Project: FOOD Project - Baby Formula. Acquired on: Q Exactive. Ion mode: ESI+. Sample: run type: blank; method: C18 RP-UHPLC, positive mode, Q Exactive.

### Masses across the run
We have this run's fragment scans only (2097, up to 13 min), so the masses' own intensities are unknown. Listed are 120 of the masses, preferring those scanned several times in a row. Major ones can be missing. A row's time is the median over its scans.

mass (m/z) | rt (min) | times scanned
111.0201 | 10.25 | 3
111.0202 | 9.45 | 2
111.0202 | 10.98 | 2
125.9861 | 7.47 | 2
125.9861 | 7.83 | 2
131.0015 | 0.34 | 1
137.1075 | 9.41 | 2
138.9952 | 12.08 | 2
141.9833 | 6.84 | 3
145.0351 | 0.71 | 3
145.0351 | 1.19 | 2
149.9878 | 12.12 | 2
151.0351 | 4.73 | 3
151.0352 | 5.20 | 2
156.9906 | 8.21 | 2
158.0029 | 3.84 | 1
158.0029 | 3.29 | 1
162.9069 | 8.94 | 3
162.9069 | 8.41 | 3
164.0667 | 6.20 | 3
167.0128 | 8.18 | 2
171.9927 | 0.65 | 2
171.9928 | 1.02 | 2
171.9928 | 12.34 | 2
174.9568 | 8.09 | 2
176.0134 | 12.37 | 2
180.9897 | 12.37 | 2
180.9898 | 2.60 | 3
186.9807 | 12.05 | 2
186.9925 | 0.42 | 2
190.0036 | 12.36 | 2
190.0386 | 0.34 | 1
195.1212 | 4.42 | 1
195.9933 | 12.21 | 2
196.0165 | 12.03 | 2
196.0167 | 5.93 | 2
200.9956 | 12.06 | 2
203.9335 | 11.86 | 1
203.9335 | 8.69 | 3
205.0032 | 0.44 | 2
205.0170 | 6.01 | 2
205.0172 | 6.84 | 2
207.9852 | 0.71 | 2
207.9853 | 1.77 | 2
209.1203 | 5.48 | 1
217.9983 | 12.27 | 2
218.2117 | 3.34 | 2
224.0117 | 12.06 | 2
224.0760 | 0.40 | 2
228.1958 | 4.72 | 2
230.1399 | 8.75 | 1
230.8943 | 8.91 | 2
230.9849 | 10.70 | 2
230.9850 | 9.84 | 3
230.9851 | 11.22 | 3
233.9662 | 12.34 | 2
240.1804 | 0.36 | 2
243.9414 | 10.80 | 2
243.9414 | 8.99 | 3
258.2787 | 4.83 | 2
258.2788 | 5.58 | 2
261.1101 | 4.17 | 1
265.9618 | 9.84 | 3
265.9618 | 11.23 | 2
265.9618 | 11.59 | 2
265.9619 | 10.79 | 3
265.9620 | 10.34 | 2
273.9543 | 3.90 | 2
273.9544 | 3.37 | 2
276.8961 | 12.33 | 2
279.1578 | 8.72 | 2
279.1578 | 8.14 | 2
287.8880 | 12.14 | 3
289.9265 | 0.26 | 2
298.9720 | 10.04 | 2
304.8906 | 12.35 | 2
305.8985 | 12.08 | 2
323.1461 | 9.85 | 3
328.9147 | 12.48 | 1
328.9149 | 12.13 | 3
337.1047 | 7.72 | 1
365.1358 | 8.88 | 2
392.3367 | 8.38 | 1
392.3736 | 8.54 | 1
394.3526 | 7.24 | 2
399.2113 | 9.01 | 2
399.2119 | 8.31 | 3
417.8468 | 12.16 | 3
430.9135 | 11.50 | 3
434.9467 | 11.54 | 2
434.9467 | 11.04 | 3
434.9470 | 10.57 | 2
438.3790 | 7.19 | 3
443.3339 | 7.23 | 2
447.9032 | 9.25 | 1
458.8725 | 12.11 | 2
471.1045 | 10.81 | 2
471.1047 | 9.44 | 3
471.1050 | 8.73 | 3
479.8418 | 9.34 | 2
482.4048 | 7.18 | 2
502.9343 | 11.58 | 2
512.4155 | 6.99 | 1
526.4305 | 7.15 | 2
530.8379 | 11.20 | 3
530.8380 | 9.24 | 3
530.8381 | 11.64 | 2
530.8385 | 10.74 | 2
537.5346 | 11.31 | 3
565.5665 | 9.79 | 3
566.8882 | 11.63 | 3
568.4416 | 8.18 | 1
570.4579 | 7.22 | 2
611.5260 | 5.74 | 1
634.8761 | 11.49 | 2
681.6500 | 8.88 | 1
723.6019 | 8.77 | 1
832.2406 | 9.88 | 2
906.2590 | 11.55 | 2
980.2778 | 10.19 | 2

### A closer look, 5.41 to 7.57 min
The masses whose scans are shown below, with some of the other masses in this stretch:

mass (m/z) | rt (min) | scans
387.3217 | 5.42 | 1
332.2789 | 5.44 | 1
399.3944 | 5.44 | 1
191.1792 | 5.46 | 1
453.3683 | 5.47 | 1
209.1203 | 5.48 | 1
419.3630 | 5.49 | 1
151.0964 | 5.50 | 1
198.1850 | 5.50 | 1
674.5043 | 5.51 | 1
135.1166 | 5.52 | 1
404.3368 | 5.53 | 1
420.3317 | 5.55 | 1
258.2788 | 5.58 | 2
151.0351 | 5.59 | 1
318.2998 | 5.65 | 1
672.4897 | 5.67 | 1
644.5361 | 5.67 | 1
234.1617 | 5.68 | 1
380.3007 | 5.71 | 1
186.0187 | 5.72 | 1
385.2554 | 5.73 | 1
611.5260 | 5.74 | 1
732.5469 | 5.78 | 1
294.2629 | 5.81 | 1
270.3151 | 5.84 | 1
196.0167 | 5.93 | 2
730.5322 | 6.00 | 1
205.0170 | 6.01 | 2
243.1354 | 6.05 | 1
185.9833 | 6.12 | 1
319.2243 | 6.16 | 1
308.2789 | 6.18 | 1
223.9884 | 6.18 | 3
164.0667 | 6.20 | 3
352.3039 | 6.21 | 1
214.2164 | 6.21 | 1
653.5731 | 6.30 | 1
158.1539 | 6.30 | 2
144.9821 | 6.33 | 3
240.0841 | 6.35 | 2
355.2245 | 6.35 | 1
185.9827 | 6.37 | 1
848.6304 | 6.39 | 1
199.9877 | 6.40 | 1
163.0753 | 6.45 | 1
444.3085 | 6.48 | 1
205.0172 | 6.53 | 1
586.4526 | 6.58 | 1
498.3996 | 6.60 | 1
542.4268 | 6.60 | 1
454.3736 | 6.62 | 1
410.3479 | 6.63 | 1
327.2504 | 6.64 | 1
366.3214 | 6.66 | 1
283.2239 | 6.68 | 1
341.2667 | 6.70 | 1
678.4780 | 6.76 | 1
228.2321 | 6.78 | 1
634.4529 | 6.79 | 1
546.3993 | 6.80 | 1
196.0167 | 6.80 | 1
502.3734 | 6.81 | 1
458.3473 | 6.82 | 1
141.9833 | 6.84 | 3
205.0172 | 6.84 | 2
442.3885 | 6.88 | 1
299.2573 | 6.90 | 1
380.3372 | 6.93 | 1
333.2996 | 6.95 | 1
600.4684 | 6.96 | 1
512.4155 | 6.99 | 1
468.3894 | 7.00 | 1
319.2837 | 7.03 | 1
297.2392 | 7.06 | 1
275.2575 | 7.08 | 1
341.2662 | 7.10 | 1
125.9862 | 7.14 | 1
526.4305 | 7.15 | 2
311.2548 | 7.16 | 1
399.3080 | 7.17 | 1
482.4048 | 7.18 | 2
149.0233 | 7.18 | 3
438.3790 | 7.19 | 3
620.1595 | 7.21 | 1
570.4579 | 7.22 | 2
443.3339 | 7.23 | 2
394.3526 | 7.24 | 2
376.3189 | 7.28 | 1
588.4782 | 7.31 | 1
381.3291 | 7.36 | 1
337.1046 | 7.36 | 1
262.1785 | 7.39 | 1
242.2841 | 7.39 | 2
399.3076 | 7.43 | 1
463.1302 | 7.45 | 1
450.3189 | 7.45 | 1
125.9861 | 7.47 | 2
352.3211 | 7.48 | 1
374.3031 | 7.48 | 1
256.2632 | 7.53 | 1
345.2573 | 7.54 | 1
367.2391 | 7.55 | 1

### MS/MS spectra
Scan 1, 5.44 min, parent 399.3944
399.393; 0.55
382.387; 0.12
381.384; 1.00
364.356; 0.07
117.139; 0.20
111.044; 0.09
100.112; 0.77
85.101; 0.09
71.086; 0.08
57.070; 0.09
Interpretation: Ion C24H51N2O2+, likely [M+H]+ of C24H50N2O2; structure open. Likely class: Fatty Acyls.
Assigned peaks:
  57.070 C4H9+
  71.086 C5H11+
  85.101 C6H13+
  100.112 C6H14N+
  111.044 C6H7O2+
  117.139 C6H17N2+
  364.356 C24H46NO+ loss of H2O + NH3
  381.384 C24H49N2O+ loss of H2O
  399.393 C24H51N2O2+ precursor

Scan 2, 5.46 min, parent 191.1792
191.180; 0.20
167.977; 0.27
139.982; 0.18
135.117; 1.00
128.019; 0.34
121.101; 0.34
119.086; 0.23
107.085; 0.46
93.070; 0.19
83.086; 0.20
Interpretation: The ion is C14H23+. May be an in-source fragment.
Assigned peaks:
  83.086 C6H11+
  93.070 C7H9+ loss of C7H14
  107.085 C8H11+ loss of C6H12
  119.086 C9H11+ loss of C5H12
  121.101 C9H13+ loss of C5H10
  135.117 C10H15+ loss of C4H8
  191.180 C14H23+ precursor

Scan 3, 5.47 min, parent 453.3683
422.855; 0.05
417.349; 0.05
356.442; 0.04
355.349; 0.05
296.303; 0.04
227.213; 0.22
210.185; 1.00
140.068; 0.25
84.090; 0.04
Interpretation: Tentative composition C26H49N2O4+.
Assigned peaks:
  210.185 C13H24NO+
  227.213 C13H27N2O+
  417.349 C26H45N2O2+ loss of 2 H2O

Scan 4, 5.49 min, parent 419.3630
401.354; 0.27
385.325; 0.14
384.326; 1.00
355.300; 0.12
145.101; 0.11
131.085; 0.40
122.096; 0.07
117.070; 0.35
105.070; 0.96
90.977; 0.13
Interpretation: Ion C26H47N2O2+, likely [M+H]+ of C26H46N2O2; structure open.
Assigned peaks:
  105.070 C8H9+
  117.070 C9H9+
  122.096 C8H12N+
  131.085 C10H11+
  145.101 C11H13+
  355.300 C25H39O+
  384.326 C26H42NO+ loss of H2O + NH3
  401.354 C26H45N2O+ loss of H2O

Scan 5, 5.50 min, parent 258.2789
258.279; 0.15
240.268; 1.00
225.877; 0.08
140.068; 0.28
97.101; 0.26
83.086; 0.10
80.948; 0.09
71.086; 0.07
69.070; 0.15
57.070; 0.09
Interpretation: Ion C16H36NO+, likely [M+H]+ of C16H35NO; structure open.
Assigned peaks:
  57.070 C4H9+
  69.070 C5H9+
  71.086 C5H11+
  83.086 C6H11+
  97.101 C7H13+
  240.268 C16H34N+ loss of H2O
  258.279 C16H36NO+ precursor
Ranked candidates for C16H35NO [M+H]+:
  1-aminohexadecan-2-ol, CCCCCCCCCCCCCCC(O)CN, p=13%
  CCCCCCCCCCCCC(O)CCCN (in silico), p=3%
  none of these, p=84%

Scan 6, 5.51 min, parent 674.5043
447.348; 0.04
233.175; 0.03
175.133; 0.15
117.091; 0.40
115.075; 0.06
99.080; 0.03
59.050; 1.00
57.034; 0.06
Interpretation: PPG (11), CC(O)COC(C)COC(C)COC(C)COC(C)COC(C)COC(C)COC(C)COC(C)COC(C)COC(C)CO; C33H68O12, [M+NH4]+. No standard was run. Likely class: Organooxygen compounds.
Assigned peaks:
  57.034 C3H5O+
  59.050 C3H7O+
  115.075 C6H11O2+
  117.091 C6H13O2+
  175.133 C9H19O3+
Ranked candidates for C33H68O12 [M+NH4]+:
  PPG (11), CC(O)COC(C)COC(C)COC(C)COC(C)COC(C)COC(C)COC(C)COC(C)COC(C)COC(C)CO, p=94%
  none of these, p=6%

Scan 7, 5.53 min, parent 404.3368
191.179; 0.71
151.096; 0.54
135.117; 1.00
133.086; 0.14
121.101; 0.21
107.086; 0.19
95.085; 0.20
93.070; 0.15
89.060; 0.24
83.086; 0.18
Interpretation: Formula candidates: C22H46NO5+, score 0.43.

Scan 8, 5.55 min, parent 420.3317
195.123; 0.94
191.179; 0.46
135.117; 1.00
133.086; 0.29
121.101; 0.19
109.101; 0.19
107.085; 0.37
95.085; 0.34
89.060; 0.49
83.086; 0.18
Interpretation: Ion C22H46NO6+, likely [M+NH4]+ of C22H42O6; structure open.
Assigned peaks:
  83.086 C6H11+
  95.085 C7H11+
  107.085 C8H11+
  109.101 C8H13+
  121.101 C9H13+
  135.117 C10H15+
  191.179 C14H23+
  195.123 C8H19O5+

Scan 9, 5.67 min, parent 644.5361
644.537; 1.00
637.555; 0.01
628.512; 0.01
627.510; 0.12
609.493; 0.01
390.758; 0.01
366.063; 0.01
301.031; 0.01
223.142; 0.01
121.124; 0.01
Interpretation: Neutral losses: NH3 to 627.510. Formula candidates: C39H70N3O4+, score 0.50.

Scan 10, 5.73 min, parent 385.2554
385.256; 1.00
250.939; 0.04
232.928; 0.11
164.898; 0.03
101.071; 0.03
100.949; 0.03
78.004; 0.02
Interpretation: The ion is C19H38NaO6+. Another ion of the same compound would help confirm this.

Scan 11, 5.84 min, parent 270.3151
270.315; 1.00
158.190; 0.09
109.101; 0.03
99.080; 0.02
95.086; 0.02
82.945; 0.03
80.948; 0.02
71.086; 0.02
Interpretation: The ion is C18H40N+.

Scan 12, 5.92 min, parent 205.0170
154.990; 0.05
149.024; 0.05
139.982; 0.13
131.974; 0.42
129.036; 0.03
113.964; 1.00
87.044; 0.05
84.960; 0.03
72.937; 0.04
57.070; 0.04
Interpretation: Reads as inorganic or metal-containing ion.

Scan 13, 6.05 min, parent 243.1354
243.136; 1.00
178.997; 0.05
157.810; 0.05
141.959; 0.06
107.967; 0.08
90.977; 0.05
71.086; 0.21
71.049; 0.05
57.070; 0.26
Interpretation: Not annotated.

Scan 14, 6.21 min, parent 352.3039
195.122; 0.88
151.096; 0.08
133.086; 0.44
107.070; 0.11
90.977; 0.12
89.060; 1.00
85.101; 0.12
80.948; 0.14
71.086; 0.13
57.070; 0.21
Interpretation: Tentatively 2-[2-[2-(2-decoxyethoxy)ethoxy]ethoxy]ethanol, CCCCCCCCCCOCCOCCOCCOCCO or a related isomer (C18H38O5, [M+NH4]+). Likely class: Organooxygen compounds. This scan alone may not settle the call.
Assigned peaks:
  57.070 C4H9+
  71.086 C5H11+
  85.101 C6H13+
  107.070 C4H11O3+
  151.096 C6H15O4+
  195.122 C8H19O5+

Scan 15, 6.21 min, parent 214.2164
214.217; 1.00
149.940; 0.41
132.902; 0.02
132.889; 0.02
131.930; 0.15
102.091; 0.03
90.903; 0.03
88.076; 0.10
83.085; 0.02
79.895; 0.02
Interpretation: Tentative composition C13H28NO+.

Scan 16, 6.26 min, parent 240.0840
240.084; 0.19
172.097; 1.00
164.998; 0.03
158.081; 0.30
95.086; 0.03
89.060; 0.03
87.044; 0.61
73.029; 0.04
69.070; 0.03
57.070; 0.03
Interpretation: Formula candidates: C9H15NNaO5+, score 0.09.

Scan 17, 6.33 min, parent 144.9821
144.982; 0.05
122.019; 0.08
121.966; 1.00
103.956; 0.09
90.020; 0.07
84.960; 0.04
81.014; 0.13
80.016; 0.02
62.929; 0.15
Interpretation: Reads as inorganic or metal-containing ion.

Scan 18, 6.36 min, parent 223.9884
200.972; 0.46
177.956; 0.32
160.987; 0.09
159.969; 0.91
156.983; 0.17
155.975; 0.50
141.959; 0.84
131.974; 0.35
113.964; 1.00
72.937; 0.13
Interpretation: Reads as inorganic or metal-containing ion.

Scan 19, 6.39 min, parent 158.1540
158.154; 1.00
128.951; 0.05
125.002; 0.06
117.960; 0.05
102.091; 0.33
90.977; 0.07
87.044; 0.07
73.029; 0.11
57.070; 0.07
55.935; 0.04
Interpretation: Tentative composition C9H20NO+.

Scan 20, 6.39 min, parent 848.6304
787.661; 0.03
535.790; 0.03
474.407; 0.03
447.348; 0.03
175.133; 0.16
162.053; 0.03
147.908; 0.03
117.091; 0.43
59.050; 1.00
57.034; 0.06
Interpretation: Likely CC(O)COC(C)COC(C)COC(C)COC(C)COC(C)COC(C)COC(C)COC(C)COC(C)COC(C)COC(C)COC(C)COC(C)CO (C42H86O15, [M+NH4]+). Likely class: Organooxygen compounds.
Assigned peaks:
  57.034 C3H5O+
  59.050 C3H7O+
  117.091 C6H13O2+
  175.133 C9H19O3+
Ranked candidates for C42H86O15 [M+NH4]+:
  CC(O)COC(C)COC(C)COC(C)COC(C)COC(C)COC(C)COC(C)COC(C)COC(C)COC(C)COC(C)COC(C)COC(C)CO, p=79%
  none of these, p=21%

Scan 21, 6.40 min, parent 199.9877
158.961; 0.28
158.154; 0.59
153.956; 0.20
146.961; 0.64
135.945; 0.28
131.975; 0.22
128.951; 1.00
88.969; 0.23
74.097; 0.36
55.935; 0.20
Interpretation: Reads as inorganic or metal-containing ion.

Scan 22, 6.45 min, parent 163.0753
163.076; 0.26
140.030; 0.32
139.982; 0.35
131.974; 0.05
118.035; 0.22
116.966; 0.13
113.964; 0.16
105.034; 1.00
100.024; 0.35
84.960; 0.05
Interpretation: The ion is C10H11O2+.

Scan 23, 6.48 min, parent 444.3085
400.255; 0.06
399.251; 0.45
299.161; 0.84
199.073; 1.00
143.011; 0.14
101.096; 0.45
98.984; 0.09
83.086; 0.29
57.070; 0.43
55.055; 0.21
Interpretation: Ion C20H47NO7P+, likely [M+NH4]+ of C20H43O7P; structure open.
Assigned peaks:
  55.055 C4H7+
  57.070 C4H9+
  83.086 C6H11+
  98.984 H4O4P+
  101.096 C6H13O+
  143.011 C2H8O5P+
  199.073 C6H16O5P+
  299.161 C12H28O6P+
  399.251 C18H40O7P+ loss of C2H7N

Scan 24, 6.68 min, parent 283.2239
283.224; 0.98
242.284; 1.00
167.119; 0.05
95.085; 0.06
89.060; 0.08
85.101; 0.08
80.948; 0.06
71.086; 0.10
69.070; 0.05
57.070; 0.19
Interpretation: No annotation.

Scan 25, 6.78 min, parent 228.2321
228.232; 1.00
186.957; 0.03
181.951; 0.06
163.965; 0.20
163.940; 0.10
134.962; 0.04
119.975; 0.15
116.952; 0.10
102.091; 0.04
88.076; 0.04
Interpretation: The ion is C14H30NO+.

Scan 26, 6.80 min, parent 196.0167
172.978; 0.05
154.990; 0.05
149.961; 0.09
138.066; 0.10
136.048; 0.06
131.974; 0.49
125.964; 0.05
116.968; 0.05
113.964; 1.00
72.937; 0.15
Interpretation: Reads as inorganic or metal-containing ion.

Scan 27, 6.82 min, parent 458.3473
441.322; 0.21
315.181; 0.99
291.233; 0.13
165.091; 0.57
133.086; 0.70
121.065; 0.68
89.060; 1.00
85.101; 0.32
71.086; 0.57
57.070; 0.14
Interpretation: Ion C25H48NO6+, likely [M+NH4]+ of C25H44O6; structure open.
Assigned peaks:
  57.070 C4H9+
  71.086 C5H11+
  85.101 C6H13+
  121.065 C8H9O+
  165.091 C10H13O2+
  315.181 C16H27O6+
  441.322 C25H45O6+ loss of NH3
Ranked candidates for C25H44O6 [M+NH4]+:
  CCCCCCC(C)(C)c1ccc(OCCOCCOCCOCCOCCO)cc1, p=28%
  CCCCCCCCCc1ccc(OCCOCCOCCOCCOCCO)cc1, p=14%
  none of these, p=58%

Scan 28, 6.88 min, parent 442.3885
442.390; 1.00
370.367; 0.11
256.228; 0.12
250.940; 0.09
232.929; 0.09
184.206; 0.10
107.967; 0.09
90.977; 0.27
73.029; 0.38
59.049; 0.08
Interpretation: No annotation.

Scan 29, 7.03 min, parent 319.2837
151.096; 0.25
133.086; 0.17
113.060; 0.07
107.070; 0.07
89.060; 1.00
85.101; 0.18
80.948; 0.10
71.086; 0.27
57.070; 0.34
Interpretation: Level 2: Triethylene Glycol Monododecyl Ether | C18H38O4 | [M+H]+ | CCCCCCCCCCCCOCCOCCOCCO Branching and double-bond position are not determined by this spectrum.
Assigned peaks:
  57.070 C4H9+
  71.086 C5H11+
  85.101 C6H13+
  107.070 C4H11O3+
  151.096 C6H15O4+

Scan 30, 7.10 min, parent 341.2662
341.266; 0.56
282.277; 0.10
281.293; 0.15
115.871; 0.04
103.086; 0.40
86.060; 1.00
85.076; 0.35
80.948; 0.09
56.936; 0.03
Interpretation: Comes out with scan 29, and together they fit one molecule, C18H38O4, as [M+H]+ there and [M+Na]+ here. So this ion is probably C18H38NaO4+.

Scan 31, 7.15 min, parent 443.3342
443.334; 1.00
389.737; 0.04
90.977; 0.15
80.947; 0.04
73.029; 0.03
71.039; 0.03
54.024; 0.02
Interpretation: The ion is C23H48NaO6+. Another ion of the same compound would help confirm this.

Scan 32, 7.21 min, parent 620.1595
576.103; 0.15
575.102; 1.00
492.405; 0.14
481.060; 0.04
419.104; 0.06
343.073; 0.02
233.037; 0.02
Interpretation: Neutral losses: C2H7N to 575.102. Formula candidates: C21H35NO18P+, score 0.28; C28H30NO15+, score 0.24.

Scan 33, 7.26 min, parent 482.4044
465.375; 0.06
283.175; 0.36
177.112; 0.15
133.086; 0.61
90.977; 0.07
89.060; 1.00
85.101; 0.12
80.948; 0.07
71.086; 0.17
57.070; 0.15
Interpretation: Ion C25H56NO7+, likely [M+NH4]+ of C25H52O7; structure open.
Assigned peaks:
  57.070 C4H9+
  71.086 C5H11+
  85.101 C6H13+
  283.175 C12H27O7+
  465.375 C25H53O7+ loss of NH3
Ranked candidates for C25H52O7 [M+NH4]+:
  CCCCCCCCCCCCCOCCOCCOCCOCCOCCOCCO, p=28%
  CCCCCCCCCCCC(C)OCCOCCOCCOCCOCCOCCO (in silico), p=6%
  none of these, p=66%

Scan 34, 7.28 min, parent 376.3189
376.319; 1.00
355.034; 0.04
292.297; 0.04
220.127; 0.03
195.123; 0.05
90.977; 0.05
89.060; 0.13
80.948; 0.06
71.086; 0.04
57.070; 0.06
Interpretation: No confident match or formula.

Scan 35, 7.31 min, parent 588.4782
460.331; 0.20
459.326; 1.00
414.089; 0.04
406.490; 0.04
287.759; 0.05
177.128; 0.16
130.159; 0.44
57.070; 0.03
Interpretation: Formula candidates: C40H62NO2+, score 0.48.

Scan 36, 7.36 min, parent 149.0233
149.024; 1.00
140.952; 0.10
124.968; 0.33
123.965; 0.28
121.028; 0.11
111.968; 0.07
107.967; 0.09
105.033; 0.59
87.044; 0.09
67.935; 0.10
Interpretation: Tentative composition C8H5O3+.

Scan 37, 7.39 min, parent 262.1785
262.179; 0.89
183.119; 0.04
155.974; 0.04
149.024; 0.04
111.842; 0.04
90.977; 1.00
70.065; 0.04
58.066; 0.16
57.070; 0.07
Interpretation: Reads as inorganic or metal-containing ion.

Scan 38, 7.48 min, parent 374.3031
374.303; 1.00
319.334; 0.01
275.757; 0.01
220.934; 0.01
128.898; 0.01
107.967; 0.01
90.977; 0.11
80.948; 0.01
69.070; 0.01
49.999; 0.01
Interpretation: The ion is C22H41NNaO2+. Another ion of the same compound would help confirm this.

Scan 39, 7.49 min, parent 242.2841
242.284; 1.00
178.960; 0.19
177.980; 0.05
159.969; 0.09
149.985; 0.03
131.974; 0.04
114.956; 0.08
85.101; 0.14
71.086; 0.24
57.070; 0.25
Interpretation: The ion is C16H36N+. This scan alone may not settle the call.
Assigned peaks:
  57.070 C4H9+
  71.086 C5H11+
  85.101 C6H13+
  242.284 C16H36N+ precursor

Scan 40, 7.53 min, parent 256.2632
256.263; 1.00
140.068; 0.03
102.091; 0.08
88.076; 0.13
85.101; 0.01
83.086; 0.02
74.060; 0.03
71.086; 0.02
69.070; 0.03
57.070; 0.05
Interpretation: Likely Palmitamide, CCCCCCCCCCCCCCCC(N)=O or a close isomer (C16H33NO, [M+H]+).
Assigned peaks:
  57.070 C4H9+
  69.070 C5H9+
  71.086 C5H11+
  74.060 C3H8NO+
  83.086 C6H11+
  85.101 C6H13+
  88.076 C4H10NO+
  102.091 C5H12NO+
  256.263 C16H34NO+ precursor

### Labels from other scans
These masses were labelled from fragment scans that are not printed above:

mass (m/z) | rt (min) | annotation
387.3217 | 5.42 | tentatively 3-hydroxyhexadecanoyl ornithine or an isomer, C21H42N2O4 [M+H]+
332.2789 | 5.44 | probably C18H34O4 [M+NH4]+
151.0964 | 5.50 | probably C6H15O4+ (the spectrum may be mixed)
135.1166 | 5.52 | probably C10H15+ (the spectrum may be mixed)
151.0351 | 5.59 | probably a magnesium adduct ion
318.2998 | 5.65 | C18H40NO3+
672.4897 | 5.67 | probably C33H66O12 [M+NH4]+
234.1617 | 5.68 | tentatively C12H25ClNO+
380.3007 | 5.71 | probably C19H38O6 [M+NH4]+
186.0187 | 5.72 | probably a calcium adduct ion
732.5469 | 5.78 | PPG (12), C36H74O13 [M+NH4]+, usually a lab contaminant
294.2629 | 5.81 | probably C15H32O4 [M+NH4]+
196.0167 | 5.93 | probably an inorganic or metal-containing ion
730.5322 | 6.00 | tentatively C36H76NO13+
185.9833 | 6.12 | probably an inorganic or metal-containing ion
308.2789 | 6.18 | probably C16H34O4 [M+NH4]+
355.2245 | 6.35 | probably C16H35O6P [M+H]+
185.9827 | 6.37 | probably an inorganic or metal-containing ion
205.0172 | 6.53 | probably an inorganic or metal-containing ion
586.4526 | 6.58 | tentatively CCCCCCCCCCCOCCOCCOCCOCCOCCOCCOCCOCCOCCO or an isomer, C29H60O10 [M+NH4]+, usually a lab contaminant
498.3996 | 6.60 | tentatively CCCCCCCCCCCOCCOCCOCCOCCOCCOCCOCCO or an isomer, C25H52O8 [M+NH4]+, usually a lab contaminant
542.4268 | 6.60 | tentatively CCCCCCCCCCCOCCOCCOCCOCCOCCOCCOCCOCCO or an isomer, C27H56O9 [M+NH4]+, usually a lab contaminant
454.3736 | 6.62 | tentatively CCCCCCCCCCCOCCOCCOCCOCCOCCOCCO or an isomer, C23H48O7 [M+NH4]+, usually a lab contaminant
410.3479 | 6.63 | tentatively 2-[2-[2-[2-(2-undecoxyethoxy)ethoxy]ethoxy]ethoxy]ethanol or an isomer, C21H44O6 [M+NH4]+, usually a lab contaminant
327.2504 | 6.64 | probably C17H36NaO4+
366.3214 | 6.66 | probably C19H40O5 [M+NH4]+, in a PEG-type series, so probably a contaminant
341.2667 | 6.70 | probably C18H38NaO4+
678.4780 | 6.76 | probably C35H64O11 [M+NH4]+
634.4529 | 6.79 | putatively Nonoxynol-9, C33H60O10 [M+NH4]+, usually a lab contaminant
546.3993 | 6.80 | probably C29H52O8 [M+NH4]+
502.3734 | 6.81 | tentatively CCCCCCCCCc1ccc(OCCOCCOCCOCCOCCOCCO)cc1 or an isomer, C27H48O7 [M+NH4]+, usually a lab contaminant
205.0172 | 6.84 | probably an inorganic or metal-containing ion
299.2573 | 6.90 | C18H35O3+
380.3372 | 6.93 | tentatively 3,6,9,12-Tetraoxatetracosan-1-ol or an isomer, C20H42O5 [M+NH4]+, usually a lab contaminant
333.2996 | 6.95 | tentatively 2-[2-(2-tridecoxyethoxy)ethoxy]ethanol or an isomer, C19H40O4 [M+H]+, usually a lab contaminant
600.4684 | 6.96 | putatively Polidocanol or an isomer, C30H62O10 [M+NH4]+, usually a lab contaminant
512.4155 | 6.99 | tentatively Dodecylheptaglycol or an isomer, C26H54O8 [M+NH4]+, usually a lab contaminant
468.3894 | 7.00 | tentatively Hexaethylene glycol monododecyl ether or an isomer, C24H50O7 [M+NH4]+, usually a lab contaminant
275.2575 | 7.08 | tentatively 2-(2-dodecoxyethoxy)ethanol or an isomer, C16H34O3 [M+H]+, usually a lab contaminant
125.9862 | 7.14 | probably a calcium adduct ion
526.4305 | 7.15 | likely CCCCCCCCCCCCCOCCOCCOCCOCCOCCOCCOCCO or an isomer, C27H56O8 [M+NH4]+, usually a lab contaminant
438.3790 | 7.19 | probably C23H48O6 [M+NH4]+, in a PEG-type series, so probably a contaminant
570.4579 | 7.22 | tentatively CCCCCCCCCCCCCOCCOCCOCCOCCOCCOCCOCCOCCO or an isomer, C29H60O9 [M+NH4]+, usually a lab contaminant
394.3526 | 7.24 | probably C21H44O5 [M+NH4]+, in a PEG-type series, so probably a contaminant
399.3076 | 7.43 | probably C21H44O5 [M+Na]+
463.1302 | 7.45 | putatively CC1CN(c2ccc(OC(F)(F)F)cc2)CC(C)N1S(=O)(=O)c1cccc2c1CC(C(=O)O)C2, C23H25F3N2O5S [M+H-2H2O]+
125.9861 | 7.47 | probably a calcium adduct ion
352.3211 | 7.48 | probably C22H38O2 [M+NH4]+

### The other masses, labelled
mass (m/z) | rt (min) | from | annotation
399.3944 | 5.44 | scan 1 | probably C24H50N2O2 [M+H]+
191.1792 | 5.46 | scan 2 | C14H23+
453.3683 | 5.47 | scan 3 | tentatively C26H49N2O4+
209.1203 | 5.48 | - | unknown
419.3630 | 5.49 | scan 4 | probably C26H46N2O2 [M+H]+
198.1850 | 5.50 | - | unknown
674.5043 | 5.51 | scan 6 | PPG (11), C33H68O12 [M+NH4]+, usually a lab contaminant
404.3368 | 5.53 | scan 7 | unknown
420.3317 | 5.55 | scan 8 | probably C22H42O6 [M+NH4]+
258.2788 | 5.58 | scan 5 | probably C16H35NO [M+H]+
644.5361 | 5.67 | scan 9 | unknown
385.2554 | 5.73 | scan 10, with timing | probably [M+Na]+ of the molecule that gives 380.3007 (C19H38O6)
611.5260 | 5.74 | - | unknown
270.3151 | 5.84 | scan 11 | probably C18H40N+
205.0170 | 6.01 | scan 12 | probably an inorganic or metal-containing ion
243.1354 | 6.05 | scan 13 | unknown
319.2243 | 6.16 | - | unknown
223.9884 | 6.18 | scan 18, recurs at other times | probably an inorganic or metal-containing ion (perhaps background, or a peak's tail)
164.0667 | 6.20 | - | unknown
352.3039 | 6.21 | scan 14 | tentatively 2-[2-[2-(2-decoxyethoxy)ethoxy]ethoxy]ethanol or an isomer, C18H38O5 [M+NH4]+, usually a lab contaminant
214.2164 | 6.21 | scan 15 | tentatively C13H28NO+
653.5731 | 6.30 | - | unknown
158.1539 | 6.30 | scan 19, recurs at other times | tentatively C9H20NO+ (perhaps background, or a peak's tail)
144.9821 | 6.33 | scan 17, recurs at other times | probably an inorganic or metal-containing ion (perhaps background, or a peak's tail)
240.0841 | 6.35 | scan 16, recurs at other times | unknown (perhaps background, or a peak's tail)
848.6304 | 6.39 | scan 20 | likely CC(O)COC(C)COC(C)COC(C)COC(C)COC(C)COC(C)COC(C)COC(C)COC(C)COC(C)COC(C)COC(C)COC(C)CO, C42H86O15 [M+NH4]+, usually a lab contaminant
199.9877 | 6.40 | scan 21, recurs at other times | probably an inorganic or metal-containing ion (perhaps background, or a peak's tail)
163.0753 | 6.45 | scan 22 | probably C10H11O2+
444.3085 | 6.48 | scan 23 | probably C20H43O7P [M+NH4]+
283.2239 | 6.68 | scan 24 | unknown
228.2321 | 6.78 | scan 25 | probably C14H30NO+
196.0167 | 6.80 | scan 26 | probably an inorganic or metal-containing ion
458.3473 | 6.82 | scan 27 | probably C25H44O6 [M+NH4]+
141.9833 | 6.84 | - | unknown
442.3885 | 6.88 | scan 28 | unknown
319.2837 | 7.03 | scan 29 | putatively Triethylene Glycol Monododecyl Ether or an isomer, C18H38O4 [M+H]+, usually a lab contaminant
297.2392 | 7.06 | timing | probably [M+Na]+ of the molecule that gives 275.2575 (tentatively 2-(2-dodecoxyethoxy)ethanol or an isomer), usually a lab contaminant
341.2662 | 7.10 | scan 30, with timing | probably [M+Na]+ of the molecule that gives 319.2837 (putatively Triethylene Glycol Monododecyl Ether or an isomer), usually a lab contaminant
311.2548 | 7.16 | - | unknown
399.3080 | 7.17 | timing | probably [M+Na]+ of the molecule that gives 394.3526 (C21H44O5), in a PEG-type series, so probably a contaminant
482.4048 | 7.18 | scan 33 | probably C25H52O7 [M+NH4]+, in a PEG-type series, so probably a contaminant
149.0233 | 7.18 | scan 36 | tentatively C8H5O3+
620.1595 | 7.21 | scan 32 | unknown
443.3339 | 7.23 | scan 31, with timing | probably [M+Na]+ of the molecule that gives 438.3790 (C23H48O6), in a PEG-type series, so probably a contaminant
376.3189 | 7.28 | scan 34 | unknown
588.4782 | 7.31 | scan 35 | unknown
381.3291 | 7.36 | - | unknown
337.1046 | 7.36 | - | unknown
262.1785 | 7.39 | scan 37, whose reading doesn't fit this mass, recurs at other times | unknown (perhaps background, or a peak's tail)
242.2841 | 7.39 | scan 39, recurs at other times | probably C16H36N+ (perhaps background, or a peak's tail)
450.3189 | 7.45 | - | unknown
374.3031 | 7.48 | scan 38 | probably C22H41NNaO2+
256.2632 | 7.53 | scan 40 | likely Palmitamide or an isomer, C16H33NO [M+H]+, usually a lab contaminant
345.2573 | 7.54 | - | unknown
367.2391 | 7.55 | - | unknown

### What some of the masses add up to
- At 5.71 min, 2 masses probably come from one molecule, C19H38O6: 380.3007 [M+NH4]+ and 385.2554 [M+Na]+.
- At 7.03 min, 2 masses probably come from one molecule, putatively Triethylene Glycol Monododecyl Ether or an isomer (C18H38O4), usually a lab contaminant: 319.2837 [M+H]+ and 341.2662 [M+Na]+.
- At 7.08 min, 2 masses probably come from one molecule, tentatively 2-(2-dodecoxyethoxy)ethanol or an isomer (C16H34O3), usually a lab contaminant: 275.2575 [M+H]+ and 297.2392 [M+Na]+.
- At 7.19 min, 2 masses probably come from one molecule, C23H48O6, in a PEG-type series, so probably a contaminant: 438.3790 [M+NH4]+ and 443.3339 [M+Na]+.
- At 7.24 min, 2 masses probably come from one molecule, C21H44O5, in a PEG-type series, so probably a contaminant: 394.3526 [M+NH4]+ and 399.3080 [M+Na]+.